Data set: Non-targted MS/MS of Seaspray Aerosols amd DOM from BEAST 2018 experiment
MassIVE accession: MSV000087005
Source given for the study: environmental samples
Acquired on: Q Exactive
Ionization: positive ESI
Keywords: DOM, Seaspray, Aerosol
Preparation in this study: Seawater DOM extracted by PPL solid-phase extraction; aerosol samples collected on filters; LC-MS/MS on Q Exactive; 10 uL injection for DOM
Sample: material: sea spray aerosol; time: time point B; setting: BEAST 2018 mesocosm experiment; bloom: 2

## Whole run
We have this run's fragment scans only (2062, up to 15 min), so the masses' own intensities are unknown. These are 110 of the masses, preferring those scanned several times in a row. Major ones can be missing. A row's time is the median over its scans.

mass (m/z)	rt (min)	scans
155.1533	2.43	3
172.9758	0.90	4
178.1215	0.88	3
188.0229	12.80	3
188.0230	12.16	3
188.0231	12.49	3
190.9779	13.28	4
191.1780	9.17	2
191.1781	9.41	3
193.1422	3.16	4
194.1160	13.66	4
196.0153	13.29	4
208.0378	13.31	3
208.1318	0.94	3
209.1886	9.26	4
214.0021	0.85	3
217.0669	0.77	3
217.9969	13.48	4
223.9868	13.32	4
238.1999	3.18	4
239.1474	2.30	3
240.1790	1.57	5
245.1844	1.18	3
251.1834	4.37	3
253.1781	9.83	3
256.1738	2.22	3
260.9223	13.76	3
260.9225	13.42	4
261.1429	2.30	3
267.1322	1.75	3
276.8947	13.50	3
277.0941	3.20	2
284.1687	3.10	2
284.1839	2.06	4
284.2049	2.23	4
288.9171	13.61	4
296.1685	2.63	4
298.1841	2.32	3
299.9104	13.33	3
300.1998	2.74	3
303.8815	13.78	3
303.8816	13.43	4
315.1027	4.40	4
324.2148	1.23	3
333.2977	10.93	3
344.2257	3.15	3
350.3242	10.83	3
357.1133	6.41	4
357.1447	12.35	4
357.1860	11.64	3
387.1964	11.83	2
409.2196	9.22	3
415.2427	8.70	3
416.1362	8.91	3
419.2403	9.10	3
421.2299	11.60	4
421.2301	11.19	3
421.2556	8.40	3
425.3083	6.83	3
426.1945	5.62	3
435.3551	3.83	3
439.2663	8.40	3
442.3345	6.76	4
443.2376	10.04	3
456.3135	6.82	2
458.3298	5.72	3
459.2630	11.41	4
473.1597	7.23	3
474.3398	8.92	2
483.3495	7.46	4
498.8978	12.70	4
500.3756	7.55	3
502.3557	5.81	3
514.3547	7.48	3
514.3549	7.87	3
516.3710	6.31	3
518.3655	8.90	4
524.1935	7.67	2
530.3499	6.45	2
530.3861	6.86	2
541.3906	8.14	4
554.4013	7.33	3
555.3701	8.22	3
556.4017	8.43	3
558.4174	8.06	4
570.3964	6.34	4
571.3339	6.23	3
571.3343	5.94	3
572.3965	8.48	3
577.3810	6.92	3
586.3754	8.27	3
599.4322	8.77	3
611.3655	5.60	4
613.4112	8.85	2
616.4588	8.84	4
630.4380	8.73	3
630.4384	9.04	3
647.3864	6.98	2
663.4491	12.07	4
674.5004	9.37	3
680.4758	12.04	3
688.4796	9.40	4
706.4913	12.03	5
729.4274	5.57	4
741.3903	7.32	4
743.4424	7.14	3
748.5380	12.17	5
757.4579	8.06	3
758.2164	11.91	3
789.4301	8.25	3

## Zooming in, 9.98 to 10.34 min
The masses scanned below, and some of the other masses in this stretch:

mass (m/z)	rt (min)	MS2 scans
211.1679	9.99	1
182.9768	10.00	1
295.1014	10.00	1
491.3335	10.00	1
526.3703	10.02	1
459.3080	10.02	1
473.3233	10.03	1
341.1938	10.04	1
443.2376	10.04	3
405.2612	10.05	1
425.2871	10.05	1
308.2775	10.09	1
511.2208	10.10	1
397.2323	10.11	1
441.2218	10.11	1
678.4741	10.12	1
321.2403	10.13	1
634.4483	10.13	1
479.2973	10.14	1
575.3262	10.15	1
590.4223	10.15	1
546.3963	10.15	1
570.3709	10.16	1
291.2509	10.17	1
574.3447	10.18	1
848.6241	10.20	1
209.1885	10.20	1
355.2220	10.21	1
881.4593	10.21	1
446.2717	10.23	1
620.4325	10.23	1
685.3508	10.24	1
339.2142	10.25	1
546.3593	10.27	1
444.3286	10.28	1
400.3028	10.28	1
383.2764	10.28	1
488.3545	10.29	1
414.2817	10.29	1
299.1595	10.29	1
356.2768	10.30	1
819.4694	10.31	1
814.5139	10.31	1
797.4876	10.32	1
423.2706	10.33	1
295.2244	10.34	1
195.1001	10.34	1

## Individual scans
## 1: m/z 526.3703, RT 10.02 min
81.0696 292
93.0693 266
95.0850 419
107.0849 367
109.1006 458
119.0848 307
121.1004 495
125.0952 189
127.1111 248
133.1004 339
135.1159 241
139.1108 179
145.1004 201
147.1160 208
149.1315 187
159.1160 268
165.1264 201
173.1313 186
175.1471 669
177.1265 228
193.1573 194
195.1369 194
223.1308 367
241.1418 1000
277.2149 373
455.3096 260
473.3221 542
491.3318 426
Ion C29H52NO7+, likely [M+NH4]+ of C29H48O7; structure open. (p = 1.00).
Assigned peaks: 473.3221 C29H45O5+ (2 H2O + NH3 lost); 277.2149 C18H29O2+; 241.1418 C13H21O4+; 223.1308 C13H19O3+; 195.1369 C12H19O2+; 193.1573 C13H21O+; 177.1265 C12H17O+; 175.1471 C13H19+; 173.1313 C13H17+; 165.1264 C11H17O+; 159.1160 C12H15+; 149.1315 C11H17+; 147.1160 C11H15+; 145.1004 C11H13+; 139.1108 C9H15O+; 135.1159 C10H15+; 133.1004 C10H13+; 127.1111 C8H15O+; 125.0952 C8H13O+; 121.1004 C9H13+; 119.0848 C9H11+; 109.1006 C8H13+; 107.0849 C8H11+; 95.0850 C7H11+; 93.0693 C7H9+; 81.0696 C6H9+

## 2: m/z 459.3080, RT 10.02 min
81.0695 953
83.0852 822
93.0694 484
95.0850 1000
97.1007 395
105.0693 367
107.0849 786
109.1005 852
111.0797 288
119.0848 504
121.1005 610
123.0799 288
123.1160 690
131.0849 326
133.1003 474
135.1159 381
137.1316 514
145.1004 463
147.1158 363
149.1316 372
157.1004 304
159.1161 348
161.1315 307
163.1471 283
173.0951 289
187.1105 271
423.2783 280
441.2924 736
Composition C28H43O5+; not identified further. (p = 0.93).
Assigned peaks: 187.1105 C13H15O+; 173.0951 C12H13O+; 163.1471 C12H19+; 161.1315 C12H17+; 159.1161 C12H15+; 157.1004 C12H13+; 149.1316 C11H17+; 147.1158 C11H15+; 145.1004 C11H13+; 137.1316 C10H17+; 135.1159 C10H15+; 133.1003 C10H13+; 131.0849 C10H11+; 123.1160 C9H15+; 123.0799 C8H11O+; 121.1005 C9H13+; 119.0848 C9H11+; 111.0797 C7H11O+; 109.1005 C8H13+; 107.0849 C8H11+; 105.0693 C8H9+; 97.1007 C7H13+; 95.0850 C7H11+; 93.0694 C7H9+; 83.0852 C6H11+; 81.0695 C6H9+

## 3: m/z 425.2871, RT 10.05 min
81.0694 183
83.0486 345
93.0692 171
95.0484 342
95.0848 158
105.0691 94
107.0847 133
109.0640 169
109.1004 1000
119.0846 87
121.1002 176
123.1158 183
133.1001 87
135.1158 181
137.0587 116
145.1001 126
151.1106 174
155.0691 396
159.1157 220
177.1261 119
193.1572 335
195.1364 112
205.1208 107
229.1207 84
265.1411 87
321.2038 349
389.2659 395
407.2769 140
Composition C24H41O6+; not identified further. (p = 1.00).
Assigned peaks: 407.2769 C24H39O5+ (H2O lost); 389.2659 C24H37O4+ (2 H2O lost); 321.2038 C19H29O4+; 265.1411 C15H21O4+; 229.1207 C15H17O2+; 205.1208 C13H17O2+; 195.1364 C12H19O2+; 193.1572 C13H21O+; 177.1261 C12H17O+; 159.1157 C12H15+; 155.0691 C8H11O3+; 151.1106 C10H15O+; 145.1001 C11H13+; 137.0587 C8H9O2+; 135.1158 C10H15+; 133.1001 C10H13+; 123.1158 C9H15+; 121.1002 C9H13+; 119.0846 C9H11+; 109.1004 C8H13+; 109.0640 C7H9O+; 107.0847 C8H11+; 105.0691 C8H9+; 95.0848 C7H11+; 95.0484 C6H7O+; 93.0692 C7H9+; 83.0486 C5H7O+; 81.0694 C6H9+

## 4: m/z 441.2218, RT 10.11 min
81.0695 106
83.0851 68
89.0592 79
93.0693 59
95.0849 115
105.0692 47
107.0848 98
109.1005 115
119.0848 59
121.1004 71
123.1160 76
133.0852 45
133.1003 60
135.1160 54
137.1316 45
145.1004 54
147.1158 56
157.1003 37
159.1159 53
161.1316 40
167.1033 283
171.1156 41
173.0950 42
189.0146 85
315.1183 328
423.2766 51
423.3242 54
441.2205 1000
Best ion formula, uncertain: C24H34NaO6+. (p = 0.63).
Assigned peaks: 441.2205 C24H34NaO6+ precursor; 315.1183 C16H20NaO5+; 189.0146 C8H6NaO4+; 173.0950 C12H13O+; 171.1156 C13H15+; 167.1033 C8H16NaO2+; 161.1316 C12H17+; 159.1159 C12H15+; 157.1003 C12H13+; 147.1158 C11H15+; 145.1004 C11H13+; 137.1316 C10H17+; 135.1160 C10H15+; 133.1003 C10H13+; 123.1160 C9H15+; 121.1004 C9H13+; 119.0848 C9H11+; 109.1005 C8H13+; 107.0848 C8H11+; 105.0692 C8H9+; 95.0849 C7H11+; 93.0693 C7H9+; 83.0851 C6H11+; 81.0695 C6H9+
Chance of each structure for C24H34O6 [M+Na]+: dioctanoyl benzene-1,2-dicarboxylate, CCCCCCCC(=O)OC(=O)c1ccccc1C(=O)OC(=O)CCCCCCC: 0.19; bis(2-ethyl-5-oxohexyl) benzene-1,2-dicarboxylate, CCC(CCC(C)=O)COC(=O)c1ccccc1C(=O)OCC(CC)CCC(C)=O: 0.06; bis(2-ethylhexanoyl) benzene-1,2-dicarboxylate, CCCCC(CC)C(=O)OC(=O)c1ccccc1C(=O)OC(=O)C(CC)CCCC: 0.03; none of these: 0.72

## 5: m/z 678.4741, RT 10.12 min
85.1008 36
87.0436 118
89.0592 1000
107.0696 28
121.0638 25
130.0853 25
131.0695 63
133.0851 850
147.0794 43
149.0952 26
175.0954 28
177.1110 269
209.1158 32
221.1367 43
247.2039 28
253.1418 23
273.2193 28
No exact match. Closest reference: Nonoxynol-9, CCCCCCCCCc1ccc(OCCOCCOCCOCCOCCOCCOCCOCCOCCO)cc1 ([M+NH4]+ 634.4525), shifted by +44.0262 (+C2H4O). (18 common, 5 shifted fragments) Ion C35H68NO11+, neutral C35H64O11. Treat the relationship as a lead only.
Assigned peaks: 273.2193 C19H29O+; 253.1418 C14H21O4+; 247.2039 C17H27O+; 221.1367 C10H21O5+; 209.1158 C12H17O3+; 177.1110 C8H17O4+; 175.0954 C8H15O4+; 149.0952 C10H13O+; 147.0794 C10H11O+; 133.0851 C6H13O3+; 131.0695 C6H11O3+; 121.0638 C8H9O+; 107.0696 C4H11O3+; 89.0592 C4H9O2+; 87.0436 C4H7O2+; 85.1008 C6H13+

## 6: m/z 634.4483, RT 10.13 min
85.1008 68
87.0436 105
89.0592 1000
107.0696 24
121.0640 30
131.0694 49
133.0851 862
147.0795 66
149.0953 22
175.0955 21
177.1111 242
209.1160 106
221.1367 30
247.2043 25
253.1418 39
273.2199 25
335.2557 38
Tentative: Nonoxynol-9 (C33H60O10, [M+NH4]+), CCCCCCCCCc1ccc(OCCOCCOCCOCCOCCOCCOCCOCCOCCO)cc1, or a close isomer. Class: Benzenoids / Phenol ethers.
Assigned peaks: 335.2557 C21H35O3+; 273.2199 C19H29O+; 247.2043 C17H27O+; 221.1367 C10H21O5+; 209.1160 C12H17O3+; 177.1111 C8H17O4+; 175.0955 C8H15O4+; 149.0953 C10H13O+; 147.0795 C10H11O+; 133.0851 C6H13O3+; 131.0694 C6H11O3+; 121.0640 C8H9O+; 107.0696 C4H11O3+; 89.0592 C4H9O2+; 87.0436 C4H7O2+; 85.1008 C6H13+

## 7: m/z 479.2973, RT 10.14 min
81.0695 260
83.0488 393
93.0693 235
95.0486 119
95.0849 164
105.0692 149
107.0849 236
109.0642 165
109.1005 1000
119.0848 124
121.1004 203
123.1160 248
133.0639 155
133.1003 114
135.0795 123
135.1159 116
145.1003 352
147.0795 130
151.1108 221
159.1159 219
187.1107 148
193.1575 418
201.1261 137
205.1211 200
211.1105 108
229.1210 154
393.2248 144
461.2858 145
Composition C27H43O7+; not identified further. (p = 1.00).
Assigned peaks: 461.2858 C27H41O6+ (H2O lost); 393.2248 C22H33O6+ (C5H10O lost); 229.1210 C15H17O2+; 211.1105 C15H15O+; 205.1211 C13H17O2+; 201.1261 C14H17O+; 193.1575 C13H21O+; 187.1107 C13H15O+; 159.1159 C12H15+; 151.1108 C10H15O+; 147.0795 C10H11O+; 145.1003 C11H13+; 135.1159 C10H15+; 135.0795 C9H11O+; 133.1003 C10H13+; 133.0639 C9H9O+; 123.1160 C9H15+; 121.1004 C9H13+; 119.0848 C9H11+; 109.1005 C8H13+; 109.0642 C7H9O+; 107.0849 C8H11+; 105.0692 C8H9+; 95.0849 C7H11+; 95.0486 C6H7O+; 93.0693 C7H9+; 83.0488 C5H7O+; 81.0695 C6H9+

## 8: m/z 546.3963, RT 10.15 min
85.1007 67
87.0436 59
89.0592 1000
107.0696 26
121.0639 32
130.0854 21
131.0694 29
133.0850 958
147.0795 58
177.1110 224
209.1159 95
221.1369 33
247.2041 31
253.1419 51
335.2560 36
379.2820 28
Ion C29H56NO8+, likely [M+NH4]+ of C29H52O8; structure open. (p = 0.97).
Assigned peaks: 253.1419 C14H21O4+; 209.1159 C12H17O3+; 147.0795 C10H11O+; 87.0436 C4H7O2+; 85.1007 C6H13+
Chance of each structure for C29H52O8 [M+NH4]+: CCCCCCC(C)(C)c1ccc(OCCOCCOCCOCCOCCOCCOCCO)cc1: 0.18; CCCCCCCCCc1ccc(OCCOCCOCCOCCOCCOCCOCCO)cc1: 0.17; none of these: 0.65

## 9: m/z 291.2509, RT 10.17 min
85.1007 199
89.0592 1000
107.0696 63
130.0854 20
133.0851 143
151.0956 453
Ion C16H35O4+, likely [M+H]+ of C16H34O4; structure open. (p = 0.99). Class: Organooxygen compounds.
Assigned peaks: 151.0956 C6H15O4+; 107.0696 C4H11O3+; 85.1007 C6H13+

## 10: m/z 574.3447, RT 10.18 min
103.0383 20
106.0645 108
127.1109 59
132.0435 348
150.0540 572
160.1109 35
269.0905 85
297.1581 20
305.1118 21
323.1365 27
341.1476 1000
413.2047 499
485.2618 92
Composition C31H48N3O7+; not identified further. Another ion of the same compound would help confirm this. (p = 0.92).
Assigned peaks: 485.2618 C27H37N2O6+ (C4H11NO lost); 413.2047 C23H29N2O5+; 341.1476 C19H21N2O4+; 269.0905 C15H13N2O3+; 150.0540 C8H8NO2+; 132.0435 C8H6NO+; 127.1109 C8H15O+; 106.0645 C7H8N+

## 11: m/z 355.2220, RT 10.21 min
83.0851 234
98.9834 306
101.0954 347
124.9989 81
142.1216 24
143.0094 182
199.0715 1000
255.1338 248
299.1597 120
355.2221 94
Ion C16H36O6P+, likely [M+H]+ of C16H35O6P; structure open. (p = 0.99). Class: Organic phosphoric acids and derivatives.
Assigned peaks: 355.2221 C16H36O6P+ precursor; 299.1597 C12H28O6P+ (C4H8 lost); 255.1338 C10H24O5P+; 199.0715 C6H16O5P+; 143.0094 C2H8O5P+; 124.9989 C2H6O4P+; 101.0954 C6H13O+; 98.9834 H4O4P+; 83.0851 C6H11+
Chance of each structure for C16H35O6P [M+H]+: CCCCOCCOP(=O)(OCCCC)OCCOCCCC (in silico): 0.22; none of these: 0.78

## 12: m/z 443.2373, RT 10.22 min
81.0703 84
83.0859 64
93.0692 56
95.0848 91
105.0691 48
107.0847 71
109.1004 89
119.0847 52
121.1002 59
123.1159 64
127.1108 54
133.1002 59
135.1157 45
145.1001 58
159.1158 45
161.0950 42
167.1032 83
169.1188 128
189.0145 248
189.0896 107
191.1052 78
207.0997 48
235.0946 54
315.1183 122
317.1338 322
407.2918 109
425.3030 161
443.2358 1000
Ion C24H36NaO6+, likely [M+Na]+ of C24H36O6; structure open. (p = 0.96).
Assigned peaks: 443.2358 C24H36NaO6+ precursor; 317.1338 C16H22NaO5+; 315.1183 C16H20NaO5+; 235.0946 C13H15O4+; 207.0997 C12H15O3+; 191.1052 C12H15O2+; 189.0896 C12H13O2+; 189.0145 C8H6NaO4+; 169.1188 C8H18NaO2+; 167.1032 C8H16NaO2+; 161.0950 C11H13O+; 159.1158 C12H15+; 145.1001 C11H13+; 135.1157 C10H15+; 133.1002 C10H13+; 127.1108 C8H15O+; 123.1159 C9H15+; 121.1002 C9H13+; 119.0847 C9H11+; 109.1004 C8H13+; 107.0847 C8H11+; 105.0691 C8H9+; 95.0848 C7H11+; 93.0692 C7H9+; 83.0859 C6H11+; 81.0703 C6H9+

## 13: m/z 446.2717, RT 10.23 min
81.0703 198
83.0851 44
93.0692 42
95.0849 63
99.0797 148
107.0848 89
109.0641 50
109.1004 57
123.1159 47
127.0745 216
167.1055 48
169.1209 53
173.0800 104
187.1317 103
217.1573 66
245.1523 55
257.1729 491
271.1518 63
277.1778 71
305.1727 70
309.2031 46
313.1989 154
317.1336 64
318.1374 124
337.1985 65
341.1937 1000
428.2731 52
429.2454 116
Ion C22H40NO8+, likely [M+NH4]+ of C22H36O8; structure open. (p = 0.93). Class: Carboxylic acids and derivatives.
Assigned peaks: 429.2454 C22H37O8+ (NH3 lost); 341.1937 C18H29O6+; 337.1985 C19H29O5+; 313.1989 C17H29O5+; 309.2031 C18H29O4+; 271.1518 C14H23O5+; 257.1729 C14H25O4+; 245.1523 C16H21O2+; 217.1573 C15H21O+; 187.1317 C10H19O3+; 173.0800 C8H13O4+; 169.1209 C10H17O2+; 167.1055 C10H15O2+; 127.0745 C7H11O2+; 123.1159 C9H15+; 109.1004 C8H13+; 109.0641 C7H9O+; 107.0848 C8H11+; 99.0797 C6H11O+; 95.0849 C7H11+; 93.0692 C7H9+; 83.0851 C6H11+; 81.0703 C6H9+

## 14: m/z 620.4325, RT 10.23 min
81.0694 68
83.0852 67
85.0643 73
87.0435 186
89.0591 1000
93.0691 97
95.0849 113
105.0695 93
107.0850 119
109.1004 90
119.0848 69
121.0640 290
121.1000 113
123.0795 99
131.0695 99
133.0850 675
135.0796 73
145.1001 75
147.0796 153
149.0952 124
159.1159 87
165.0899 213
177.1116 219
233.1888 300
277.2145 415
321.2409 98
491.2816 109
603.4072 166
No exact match. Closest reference: Nonoxynol-9, CCCCCCCCCc1ccc(OCCOCCOCCOCCOCCOCCOCCOCCOCCO)cc1 ([M+NH4]+ 634.4525), shifted by -14.0157 (-CH2). (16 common, 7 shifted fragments) Formula C32H58O10, [M+NH4]+. The scaffold is a hypothesis.
Assigned peaks: 603.4072 C32H59O10+ (NH3 lost); 491.2816 C24H43O10+; 321.2409 C20H33O3+; 277.2145 C18H29O2+; 233.1888 C16H25O+; 177.1116 C8H17O4+; 165.0899 C10H13O2+; 149.0952 C10H13O+; 147.0796 C10H11O+; 135.0796 C9H11O+; 133.0850 C6H13O3+; 131.0695 C6H11O3+; 121.0640 C8H9O+; 119.0848 C9H11+; 105.0695 C8H9+; 93.0691 C7H9+; 89.0591 C4H9O2+; 87.0435 C4H7O2+

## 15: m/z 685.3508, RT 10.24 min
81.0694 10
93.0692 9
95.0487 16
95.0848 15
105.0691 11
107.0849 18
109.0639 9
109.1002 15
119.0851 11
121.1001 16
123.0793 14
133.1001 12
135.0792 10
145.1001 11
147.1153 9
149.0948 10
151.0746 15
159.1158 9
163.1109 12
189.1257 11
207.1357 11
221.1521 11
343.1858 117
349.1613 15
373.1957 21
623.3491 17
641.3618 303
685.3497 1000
Ion C36H54NaO11+, likely [M+Na]+ of C36H54O11; structure open. (p = 0.97).
Assigned peaks: 685.3497 C36H54NaO11+ precursor; 641.3618 C35H54NaO9+ (CO2 lost); 373.1957 C20H30NaO5+; 349.1613 C19H25O6+; 343.1858 C19H28NaO4+; 163.1109 C11H15O+; 151.0746 C9H11O2+; 133.1001 C10H13+; 123.0793 C8H11O+; 121.1001 C9H13+; 109.1002 C8H13+; 107.0849 C8H11+; 95.0848 C7H11+; 95.0487 C6H7O+

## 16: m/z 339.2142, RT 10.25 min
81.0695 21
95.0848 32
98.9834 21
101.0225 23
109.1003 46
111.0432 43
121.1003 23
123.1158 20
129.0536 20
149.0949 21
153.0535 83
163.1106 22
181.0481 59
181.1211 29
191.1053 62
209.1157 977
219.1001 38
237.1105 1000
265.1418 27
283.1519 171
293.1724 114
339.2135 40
Ion C19H31O5+, likely [M+H]+ of C19H30O5; structure open. (p = 0.96). Class: Carboxylic acids and derivatives.
Assigned peaks: 339.2135 C19H31O5+ precursor; 293.1724 C17H25O4+ (C2H6O lost); 283.1519 C15H23O5+ (C4H8 lost); 237.1105 C13H17O4+; 209.1157 C12H17O3+; 191.1053 C12H15O2+; 181.0481 C9H9O4+; 153.0535 C8H9O3+; 111.0432 C6H7O2+; 109.1003 C8H13+

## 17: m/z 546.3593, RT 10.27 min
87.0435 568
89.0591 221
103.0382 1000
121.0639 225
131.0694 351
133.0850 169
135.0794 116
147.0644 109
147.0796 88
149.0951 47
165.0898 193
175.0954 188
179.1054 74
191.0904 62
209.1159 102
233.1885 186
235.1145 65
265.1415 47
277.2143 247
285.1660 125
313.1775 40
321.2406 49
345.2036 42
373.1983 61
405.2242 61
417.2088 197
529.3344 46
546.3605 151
Ion C28H52NO9+, likely [M+NH4]+ of C28H48O9; structure open. (p = 1.00). Class: Benzene and substituted derivatives.
Assigned peaks: 546.3605 C28H52NO9+ precursor; 529.3344 C28H49O9+ (NH3 lost); 417.2088 C20H33O9+; 321.2406 C20H33O3+; 277.2143 C18H29O2+; 265.1415 C15H21O4+; 233.1885 C16H25O+; 209.1159 C12H17O3+; 191.0904 C8H15O5+; 179.1054 C11H15O2+; 175.0954 C8H15O4+; 165.0898 C10H13O2+; 149.0951 C10H13O+; 147.0796 C10H11O+; 147.0644 C6H11O4+; 135.0794 C9H11O+; 133.0850 C6H13O3+; 131.0694 C6H11O3+; 121.0639 C8H9O+; 103.0382 C4H7O3+; 89.0591 C4H9O2+; 87.0435 C4H7O2+
Chance of each structure for C28H48O9 [M+NH4]+: CC(C)(C)CC(C)(C)c1ccc(OCCOCCOCCOCCOCCOCCOCC(=O)O)cc1 (in silico): 0.22; CCCCCCCCc1ccc(OCCOCCOCCOCCOCCOCCOCC(=O)O)cc1: 0.06; none of these: 0.72

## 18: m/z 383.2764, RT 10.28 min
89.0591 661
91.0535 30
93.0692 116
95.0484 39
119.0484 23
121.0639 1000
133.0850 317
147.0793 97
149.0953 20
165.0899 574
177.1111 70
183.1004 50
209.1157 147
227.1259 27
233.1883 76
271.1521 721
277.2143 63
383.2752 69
Composition C22H39O5+; not identified further. (p = 1.00). Class: Benzene and substituted derivatives.
Assigned peaks: 383.2752 C22H39O5+ precursor; 277.2143 C18H29O2+; 271.1521 C14H23O5+; 233.1883 C16H25O+; 209.1157 C12H17O3+; 183.1004 C10H15O3+; 165.0899 C10H13O2+; 147.0793 C10H11O+; 121.0639 C8H9O+; 93.0692 C7H9+

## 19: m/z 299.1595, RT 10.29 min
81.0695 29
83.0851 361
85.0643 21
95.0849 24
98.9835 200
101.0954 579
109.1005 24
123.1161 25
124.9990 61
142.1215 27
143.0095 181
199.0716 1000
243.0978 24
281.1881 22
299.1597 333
Tentative: Bis(2-butoxyethyl) hydrogen phosphate (C12H27O6P, [M+H]+), CCCCOCCOP(=O)(O)OCCOCCCC, or a close isomer.
Assigned peaks: 299.1597 C12H28O6P+ precursor; 243.0978 C8H20O6P+ (C4H8 lost); 199.0716 C6H16O5P+; 143.0095 C2H8O5P+; 101.0954 C6H13O+; 98.9835 H4O4P+; 83.0851 C6H11+

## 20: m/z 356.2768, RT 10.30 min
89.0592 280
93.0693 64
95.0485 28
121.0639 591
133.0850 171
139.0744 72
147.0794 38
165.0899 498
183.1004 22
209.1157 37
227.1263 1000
Composition C20H38NO4+; not identified further. (p = 1.00). Class: Benzene and substituted derivatives.
Assigned peaks: 227.1263 C12H19O4+; 165.0899 C10H13O2+; 139.0744 C8H11O2+; 121.0639 C8H9O+; 93.0693 C7H9+

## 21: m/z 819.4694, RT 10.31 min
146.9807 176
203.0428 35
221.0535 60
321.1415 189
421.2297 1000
Composition C36H78NaO14P2+; not identified further. (p = 0.99).
Assigned peaks: 421.2297 C18H39NaO7P+; 321.1415 C12H27NaO6P+; 221.0535 C6H15NaO5P+

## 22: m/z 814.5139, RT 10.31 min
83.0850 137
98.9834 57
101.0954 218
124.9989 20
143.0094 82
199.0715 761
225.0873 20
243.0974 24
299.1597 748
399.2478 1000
[2M+NH4]+ of C18H39O7P, probably Tri(butoxyethyl)phosphate, CCCCOCCOP(=O)(OCCOCCCC)OCCOCCCC. (p = 0.81). Class: Organic phosphoric acids and derivatives. Another ion of the same compound would help confirm this.
Assigned peaks: 399.2478 C18H40O7P+; 299.1597 C12H28O6P+ (piece *OP(=O)(OCCOCCCC)OCCOCCCC); 199.0715 C6H16O5P+; 143.0094 C2H8O5P+; 101.0954 C6H13O+ (piece *CCOCCCC); 98.9834 H4O4P+; 83.0850 C6H11+

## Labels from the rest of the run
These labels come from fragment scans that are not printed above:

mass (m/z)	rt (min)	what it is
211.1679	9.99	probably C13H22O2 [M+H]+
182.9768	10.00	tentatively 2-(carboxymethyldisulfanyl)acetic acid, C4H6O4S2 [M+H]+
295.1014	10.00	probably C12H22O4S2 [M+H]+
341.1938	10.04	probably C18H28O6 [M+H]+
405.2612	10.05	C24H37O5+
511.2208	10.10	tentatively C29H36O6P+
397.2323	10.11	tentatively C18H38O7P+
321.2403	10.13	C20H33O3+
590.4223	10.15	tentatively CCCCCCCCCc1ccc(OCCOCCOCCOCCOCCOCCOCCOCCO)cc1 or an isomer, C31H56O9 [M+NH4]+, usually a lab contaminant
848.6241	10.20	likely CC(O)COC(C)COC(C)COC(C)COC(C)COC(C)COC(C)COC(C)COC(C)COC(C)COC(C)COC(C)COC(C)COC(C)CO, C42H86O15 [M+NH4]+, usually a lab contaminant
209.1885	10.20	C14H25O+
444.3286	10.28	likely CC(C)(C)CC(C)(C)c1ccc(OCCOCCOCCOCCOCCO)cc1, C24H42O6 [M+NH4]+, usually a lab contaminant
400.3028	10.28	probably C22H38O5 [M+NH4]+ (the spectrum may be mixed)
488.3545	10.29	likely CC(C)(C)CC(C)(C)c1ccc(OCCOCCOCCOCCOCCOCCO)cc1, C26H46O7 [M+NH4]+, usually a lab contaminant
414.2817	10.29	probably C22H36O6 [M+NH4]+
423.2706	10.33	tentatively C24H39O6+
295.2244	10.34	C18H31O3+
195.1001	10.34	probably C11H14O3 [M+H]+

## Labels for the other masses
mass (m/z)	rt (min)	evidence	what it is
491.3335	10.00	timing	probably [M+H-H2O]+ of the molecule that gives 526.3703 (C29H48O7)
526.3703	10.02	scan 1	probably C29H48O7 [M+NH4]+
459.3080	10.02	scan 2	C28H43O5+
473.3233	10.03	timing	probably [M+H-2H2O]+ of the molecule that gives 526.3703 (C29H48O7)
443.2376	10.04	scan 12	probably C24H36O6 [M+Na]+
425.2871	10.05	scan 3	C24H41O6+
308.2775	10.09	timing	probably [M+NH4]+ of the molecule that gives 291.2509 (C16H34O4)
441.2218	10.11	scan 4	tentatively C24H34NaO6+
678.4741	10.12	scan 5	probably C35H64O11 [M+NH4]+, in a PEG-type series, so probably a contaminant
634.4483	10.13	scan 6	tentatively Nonoxynol-9 or an isomer, C33H60O10 [M+NH4]+, usually a lab contaminant
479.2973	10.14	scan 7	C27H43O7+
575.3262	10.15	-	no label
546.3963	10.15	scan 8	probably C29H52O8 [M+NH4]+, in a PEG-type series, so probably a contaminant
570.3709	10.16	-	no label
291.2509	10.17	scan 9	probably C16H34O4 [M+H]+
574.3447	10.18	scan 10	probably C31H48N3O7+
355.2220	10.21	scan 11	probably C16H35O6P [M+H]+
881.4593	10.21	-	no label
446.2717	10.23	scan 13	probably C22H36O8 [M+NH4]+
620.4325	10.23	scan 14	probably C32H58O10 [M+NH4]+
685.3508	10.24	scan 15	probably C36H54O11 [M+Na]+
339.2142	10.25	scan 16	probably C19H30O5 [M+H]+
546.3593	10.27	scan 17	probably C28H48O9 [M+NH4]+
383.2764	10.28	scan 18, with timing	probably [M+H]+ of the molecule that gives 400.3028 (C22H38O5)
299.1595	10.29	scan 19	tentatively Bis(2-butoxyethyl) hydrogen phosphate or an isomer, C12H27O6P [M+H]+, usually a lab contaminant
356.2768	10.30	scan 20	C20H38NO4+
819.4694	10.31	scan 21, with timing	probably [2M+Na]+ of the molecule that gives 814.5139 (likely Tri(butoxyethyl)phosphate), usually a lab contaminant
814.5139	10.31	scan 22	likely Tri(butoxyethyl)phosphate, C18H39O7P [2M+NH4]+, usually a lab contaminant
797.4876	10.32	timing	probably [2M+H]+ of the molecule that gives 814.5139 (likely Tri(butoxyethyl)phosphate), usually a lab contaminant

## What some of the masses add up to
- At 10.02 min, 3 masses probably come from one molecule, C29H48O7: 526.3703 [M+NH4]+, 491.3335 [M+H-H2O]+ and 473.3233 [M+H-2H2O]+.
- At 10.17 min, 2 masses probably come from one molecule, C16H34O4: 291.2509 [M+H]+ and 308.2775 [M+NH4]+.
- At 10.28 min, 2 masses probably come from one molecule, C22H38O5: 400.3028 [M+NH4]+ and 383.2764 [M+H]+.
- At 10.31 min, 3 masses probably come from one molecule, likely Tri(butoxyethyl)phosphate (C18H39O7P), usually a lab contaminant: 814.5139 [2M+NH4]+, 797.4876 [2M+H]+ and 819.4694 [2M+Na]+.